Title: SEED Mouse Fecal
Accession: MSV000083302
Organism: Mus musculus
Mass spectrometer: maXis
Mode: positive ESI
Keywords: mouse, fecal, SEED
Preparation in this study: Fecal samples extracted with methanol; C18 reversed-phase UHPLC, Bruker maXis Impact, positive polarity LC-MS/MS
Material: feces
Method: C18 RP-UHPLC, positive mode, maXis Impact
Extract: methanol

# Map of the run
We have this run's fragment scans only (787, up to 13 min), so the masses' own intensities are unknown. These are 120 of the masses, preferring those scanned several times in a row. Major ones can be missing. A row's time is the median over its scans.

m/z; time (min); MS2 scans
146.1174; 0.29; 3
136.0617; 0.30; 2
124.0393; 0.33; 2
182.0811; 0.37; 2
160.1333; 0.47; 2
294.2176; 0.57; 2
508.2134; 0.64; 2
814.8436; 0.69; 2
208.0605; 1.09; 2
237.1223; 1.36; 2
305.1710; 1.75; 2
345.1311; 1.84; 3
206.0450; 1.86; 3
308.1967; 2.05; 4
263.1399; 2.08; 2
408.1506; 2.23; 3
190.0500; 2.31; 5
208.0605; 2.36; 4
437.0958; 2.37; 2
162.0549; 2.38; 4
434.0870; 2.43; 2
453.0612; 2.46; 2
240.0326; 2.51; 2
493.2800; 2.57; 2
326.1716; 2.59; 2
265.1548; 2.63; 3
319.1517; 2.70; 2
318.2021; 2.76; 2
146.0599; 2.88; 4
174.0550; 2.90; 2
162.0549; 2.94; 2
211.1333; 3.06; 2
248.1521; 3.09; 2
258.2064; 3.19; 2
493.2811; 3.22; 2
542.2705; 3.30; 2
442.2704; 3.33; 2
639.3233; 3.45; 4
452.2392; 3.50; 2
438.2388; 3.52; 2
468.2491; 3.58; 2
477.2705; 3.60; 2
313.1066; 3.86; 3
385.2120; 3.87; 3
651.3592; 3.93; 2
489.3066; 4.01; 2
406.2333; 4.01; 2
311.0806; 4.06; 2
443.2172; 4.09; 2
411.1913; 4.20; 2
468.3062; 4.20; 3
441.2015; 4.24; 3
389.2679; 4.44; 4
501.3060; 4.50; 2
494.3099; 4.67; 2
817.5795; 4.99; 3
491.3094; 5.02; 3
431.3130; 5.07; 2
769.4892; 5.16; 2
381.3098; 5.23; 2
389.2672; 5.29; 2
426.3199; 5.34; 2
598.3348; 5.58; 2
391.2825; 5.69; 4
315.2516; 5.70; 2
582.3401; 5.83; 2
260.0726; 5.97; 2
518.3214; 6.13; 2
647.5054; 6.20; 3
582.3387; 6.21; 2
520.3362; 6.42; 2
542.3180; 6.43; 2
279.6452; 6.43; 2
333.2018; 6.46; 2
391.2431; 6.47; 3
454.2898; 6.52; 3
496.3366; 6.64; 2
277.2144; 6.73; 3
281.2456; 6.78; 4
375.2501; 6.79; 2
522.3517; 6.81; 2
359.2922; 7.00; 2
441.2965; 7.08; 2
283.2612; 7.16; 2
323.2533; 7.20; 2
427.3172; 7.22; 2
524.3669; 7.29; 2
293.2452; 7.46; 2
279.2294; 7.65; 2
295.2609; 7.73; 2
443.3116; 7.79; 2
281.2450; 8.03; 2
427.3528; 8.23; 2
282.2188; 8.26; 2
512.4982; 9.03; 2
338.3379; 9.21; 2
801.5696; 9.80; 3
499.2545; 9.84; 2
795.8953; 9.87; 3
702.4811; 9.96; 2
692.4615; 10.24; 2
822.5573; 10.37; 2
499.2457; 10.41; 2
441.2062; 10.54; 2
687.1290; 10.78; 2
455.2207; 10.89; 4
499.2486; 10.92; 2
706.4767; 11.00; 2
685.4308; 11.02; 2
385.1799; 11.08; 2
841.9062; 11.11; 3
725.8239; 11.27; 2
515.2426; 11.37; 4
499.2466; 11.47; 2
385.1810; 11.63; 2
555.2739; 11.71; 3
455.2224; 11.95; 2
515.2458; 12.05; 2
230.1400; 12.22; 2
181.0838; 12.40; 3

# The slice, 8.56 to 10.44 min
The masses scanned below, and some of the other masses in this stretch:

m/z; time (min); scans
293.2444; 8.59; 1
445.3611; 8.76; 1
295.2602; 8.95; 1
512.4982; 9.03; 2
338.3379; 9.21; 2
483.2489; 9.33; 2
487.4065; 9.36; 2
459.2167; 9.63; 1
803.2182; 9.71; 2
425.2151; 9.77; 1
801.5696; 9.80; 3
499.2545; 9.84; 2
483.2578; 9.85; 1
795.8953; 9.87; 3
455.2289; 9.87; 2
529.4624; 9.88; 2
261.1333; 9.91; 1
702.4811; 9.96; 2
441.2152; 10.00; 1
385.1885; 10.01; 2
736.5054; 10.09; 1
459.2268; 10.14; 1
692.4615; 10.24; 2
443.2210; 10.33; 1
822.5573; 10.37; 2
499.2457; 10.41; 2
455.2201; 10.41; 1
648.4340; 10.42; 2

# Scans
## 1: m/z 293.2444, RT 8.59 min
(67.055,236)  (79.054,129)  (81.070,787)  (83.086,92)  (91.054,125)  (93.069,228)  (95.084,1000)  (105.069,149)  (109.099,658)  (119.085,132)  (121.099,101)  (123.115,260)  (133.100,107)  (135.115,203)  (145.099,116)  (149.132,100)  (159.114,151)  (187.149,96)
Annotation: Level 3: related to FA 18:3 ethyl ester, with -CH2 (-14.0157 Da). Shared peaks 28, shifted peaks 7. That gives C19H32O2 ([M+H]+). Reads as one CH2 fewer (demethylated form or lower homolog). The formula is firmer than the structure.
Fragment ions: 67.055 = C5H7+; 79.054 = C6H7+; 81.070 = C6H9+; 83.086 = C6H11+; 91.054 = C7H7+; 93.069 = C7H9+; 95.084 = C7H11+; 105.069 = C8H9+; 109.099 = C8H13+; 119.085 = C9H11+; 121.099 = C9H13+; 123.115 = C9H15+; 133.100 = C10H13+; 135.115 = C10H15+; 145.099 = C11H13+; 149.132 = C11H17+

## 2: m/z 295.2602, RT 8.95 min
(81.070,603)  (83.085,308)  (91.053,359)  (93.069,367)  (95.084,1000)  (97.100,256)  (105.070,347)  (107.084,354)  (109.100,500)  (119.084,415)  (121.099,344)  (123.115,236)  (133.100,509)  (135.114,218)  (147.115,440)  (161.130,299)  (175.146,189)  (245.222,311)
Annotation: Likely the lipid FA 18:2 methyl ester (C19H34O2, [M+H]+). Estimated probability 0.79.
Fragment ions: 81.070 = C6H9+; 83.085 = C6H11+; 91.053 = C7H7+; 93.069 = C7H9+; 95.084 = C7H11+; 97.100 = C7H13+; 105.070 = C8H9+; 107.084 = C8H11+; 109.100 = C8H13+; 119.084 = C9H11+; 121.099 = C9H13+; 123.115 = C9H15+; 133.100 = C10H13+; 147.115 = C11H15+; 161.130 = C12H17+; 245.222 = C18H29+

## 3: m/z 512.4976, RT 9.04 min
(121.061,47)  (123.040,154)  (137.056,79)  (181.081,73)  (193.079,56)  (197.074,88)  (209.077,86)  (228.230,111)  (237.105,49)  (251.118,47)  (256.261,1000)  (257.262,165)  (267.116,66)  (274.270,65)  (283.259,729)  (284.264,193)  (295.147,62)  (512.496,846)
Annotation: Best ion formula, uncertain: C32H66NO3+. A better scan would help confirm this. Estimated probability 0.78.
Fragment ions: 228.230 = C14H30NO+; 256.261 = C16H34NO+; 274.270 = C16H36NO2+; 283.259 = C18H35O2+; 512.496 = C32H66NO3+ (precursor)

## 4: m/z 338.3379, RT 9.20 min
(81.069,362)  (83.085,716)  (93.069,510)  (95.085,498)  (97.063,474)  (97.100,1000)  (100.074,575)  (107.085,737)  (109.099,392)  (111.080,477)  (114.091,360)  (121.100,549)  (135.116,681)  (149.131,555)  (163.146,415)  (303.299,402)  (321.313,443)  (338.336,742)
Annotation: Ion C22H44NO+, likely [M+H]+ of C22H43NO; structure open. A better scan would help confirm this. Estimated probability 0.86.
Fragment ions: 81.069 = C6H9+; 83.085 = C6H11+; 93.069 = C7H9+; 95.085 = C7H11+; 97.063 = C6H9O+; 97.100 = C7H13+; 100.074 = C5H10NO+; 107.085 = C8H11+; 109.099 = C8H13+; 111.080 = C7H11O+; 114.091 = C6H12NO+; 121.100 = C9H13+; 135.116 = C10H15+; 149.131 = C11H17+; 163.146 = C12H19+; 321.313 = C22H41O+; 338.336 = C22H44NO+ (precursor)

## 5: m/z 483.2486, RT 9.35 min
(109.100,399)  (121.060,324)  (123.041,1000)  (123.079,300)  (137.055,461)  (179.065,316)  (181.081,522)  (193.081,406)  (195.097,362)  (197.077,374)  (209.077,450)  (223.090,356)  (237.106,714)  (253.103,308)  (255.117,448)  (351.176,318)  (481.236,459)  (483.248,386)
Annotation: Best ion formula, uncertain: C23H40NaO9+. A better scan would help confirm this. Estimated probability 0.60.
Fragment ions: 109.100 = C8H13+; 121.060 = C6H10NaO+; 123.041 = C5H8NaO2+; 179.065 = C8H12NaO3+; 181.081 = C8H14NaO3+; 193.081 = C9H14NaO3+; 195.097 = C9H16NaO3+; 197.077 = C8H14NaO4+; 209.077 = C9H14NaO4+; 237.106 = C11H18NaO4+; 351.176 = C17H28NaO6+

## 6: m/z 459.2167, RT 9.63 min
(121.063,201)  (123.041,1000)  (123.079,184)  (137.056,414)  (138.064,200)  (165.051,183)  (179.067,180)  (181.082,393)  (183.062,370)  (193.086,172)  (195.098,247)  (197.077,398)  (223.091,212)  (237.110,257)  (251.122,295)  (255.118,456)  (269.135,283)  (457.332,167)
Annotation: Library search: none. Formula: undetermined.

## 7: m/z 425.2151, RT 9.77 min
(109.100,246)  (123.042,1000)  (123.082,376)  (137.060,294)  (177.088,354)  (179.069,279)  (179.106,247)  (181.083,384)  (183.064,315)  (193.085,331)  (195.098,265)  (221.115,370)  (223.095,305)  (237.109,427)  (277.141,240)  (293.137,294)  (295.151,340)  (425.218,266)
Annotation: Ion C20H34NaO8+, likely [M+Na]+ of C20H34O8; structure open. Estimated probability 0.88.
Fragment ions: 123.042 = C5H8NaO2+; 137.060 = C8H9O2+; 179.069 = C10H11O3+; 179.106 = C11H15O2+; 181.083 = C8H14NaO3+; 195.098 = C9H16NaO3+; 277.141 = C14H22NaO4+; 293.137 = C14H22NaO5+

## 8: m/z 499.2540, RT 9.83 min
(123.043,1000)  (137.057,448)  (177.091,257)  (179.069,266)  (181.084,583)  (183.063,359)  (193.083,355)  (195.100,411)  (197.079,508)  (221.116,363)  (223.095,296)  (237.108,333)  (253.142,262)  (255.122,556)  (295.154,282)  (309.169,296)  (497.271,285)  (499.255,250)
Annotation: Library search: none. Ranked ion formulas (unconfirmed): C25H39O10+ 0.11.

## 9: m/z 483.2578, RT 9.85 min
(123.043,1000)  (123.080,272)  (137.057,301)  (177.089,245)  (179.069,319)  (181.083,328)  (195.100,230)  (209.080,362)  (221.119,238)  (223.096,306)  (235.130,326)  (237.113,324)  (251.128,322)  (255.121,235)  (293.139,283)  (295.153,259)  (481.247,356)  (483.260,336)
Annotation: Best ion formula, uncertain: C23H40NaO9+. A better scan would help confirm this. Estimated probability 0.70.
Fragment ions: 137.057 = C6H10NaO2+; 221.119 = C13H17O3+; 223.096 = C12H15O4+; 237.113 = C13H17O4+; 251.128 = C14H19O4+; 483.260 = C23H40NaO9+ (precursor)

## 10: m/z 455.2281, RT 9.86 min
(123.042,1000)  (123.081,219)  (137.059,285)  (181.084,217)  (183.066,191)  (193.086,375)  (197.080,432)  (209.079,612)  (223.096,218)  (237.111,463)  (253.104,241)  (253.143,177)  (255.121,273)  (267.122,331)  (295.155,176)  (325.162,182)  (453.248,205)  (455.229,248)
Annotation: Best ion formula, uncertain: C21H36NaO9+. A better scan would help confirm this. Estimated probability 0.75.
Fragment ions: 137.059 = C8H9O2+; 183.066 = C9H11O4+; 193.086 = C11H13O3+; 253.143 = C14H21O4+; 295.155 = C16H23O5+

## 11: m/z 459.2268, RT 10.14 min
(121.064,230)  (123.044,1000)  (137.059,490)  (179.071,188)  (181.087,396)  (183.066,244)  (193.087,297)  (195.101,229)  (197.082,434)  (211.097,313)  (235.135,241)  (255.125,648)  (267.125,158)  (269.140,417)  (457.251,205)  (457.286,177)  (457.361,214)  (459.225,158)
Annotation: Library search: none. Ranked ion formulas (unconfirmed): C28H31N2O4+ 0.10.

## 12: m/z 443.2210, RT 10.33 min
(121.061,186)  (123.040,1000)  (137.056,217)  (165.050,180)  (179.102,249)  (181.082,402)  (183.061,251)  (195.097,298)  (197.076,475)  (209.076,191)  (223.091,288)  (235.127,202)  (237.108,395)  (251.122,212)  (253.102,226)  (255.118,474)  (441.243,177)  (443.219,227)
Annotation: Best ion formula, uncertain: C20H36NaO9+. This ion alone may not settle the call. Estimated probability 0.67.
Fragment ions: 121.061 = C6H10NaO+; 123.040 = C5H8NaO2+; 137.056 = C6H10NaO2+; 165.050 = C7H10NaO3+; 179.102 = C9H16NaO2+; 181.082 = C8H14NaO3+; 183.061 = C7H12NaO4+; 195.097 = C9H16NaO3+; 197.076 = C8H14NaO4+; 209.076 = C9H14NaO4+; 223.091 = C10H16NaO4+; 235.127 = C12H20NaO3+; 237.108 = C11H18NaO4+; 251.122 = C12H20NaO4+; 253.102 = C11H18NaO5+; 255.118 = C11H20NaO5+; 443.219 = C20H36NaO9+ (precursor)

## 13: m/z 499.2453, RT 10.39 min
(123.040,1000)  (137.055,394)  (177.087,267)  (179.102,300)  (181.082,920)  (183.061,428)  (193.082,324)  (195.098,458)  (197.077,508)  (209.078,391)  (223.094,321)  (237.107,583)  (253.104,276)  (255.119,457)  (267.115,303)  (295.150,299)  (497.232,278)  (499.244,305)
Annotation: Best ion formula, uncertain: C23H40NaO10+. A better scan would help confirm this. Estimated probability 0.66.
Fragment ions: 123.040 = C5H8NaO2+; 137.055 = C6H10NaO2+; 177.087 = C9H14NaO2+; 179.102 = C9H16NaO2+; 181.082 = C8H14NaO3+; 183.061 = C7H12NaO4+; 193.082 = C9H14NaO3+; 195.098 = C9H16NaO3+; 197.077 = C8H14NaO4+; 237.107 = C11H18NaO4+; 499.244 = C23H40NaO10+ (precursor)

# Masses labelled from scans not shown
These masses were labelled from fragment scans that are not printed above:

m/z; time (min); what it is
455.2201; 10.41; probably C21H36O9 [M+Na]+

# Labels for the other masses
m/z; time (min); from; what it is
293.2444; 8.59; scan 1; probably C19H32O2 [M+H]+
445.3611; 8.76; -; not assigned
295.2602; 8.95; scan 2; likely FA 18:2 methyl ester, C19H34O2 [M+H]+
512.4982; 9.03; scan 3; tentatively C32H66NO3+
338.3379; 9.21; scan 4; probably C22H43NO [M+H]+
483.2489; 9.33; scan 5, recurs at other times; tentatively C23H40NaO9+ (perhaps background, or a peak's tail)
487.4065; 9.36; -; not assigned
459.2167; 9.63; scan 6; not assigned
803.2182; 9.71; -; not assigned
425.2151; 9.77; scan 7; probably C20H34O8 [M+Na]+
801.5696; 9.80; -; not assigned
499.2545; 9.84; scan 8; not assigned
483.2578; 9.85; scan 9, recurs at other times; tentatively C23H40NaO9+ (perhaps background, or a peak's tail)
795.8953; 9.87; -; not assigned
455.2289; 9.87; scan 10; tentatively C21H36NaO9+
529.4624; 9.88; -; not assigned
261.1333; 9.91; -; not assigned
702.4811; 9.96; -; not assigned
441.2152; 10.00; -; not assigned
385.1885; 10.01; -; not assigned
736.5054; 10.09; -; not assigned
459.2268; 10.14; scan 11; not assigned
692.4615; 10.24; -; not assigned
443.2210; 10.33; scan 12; tentatively C20H36NaO9+
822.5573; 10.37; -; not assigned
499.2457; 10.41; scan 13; tentatively C23H40NaO10+
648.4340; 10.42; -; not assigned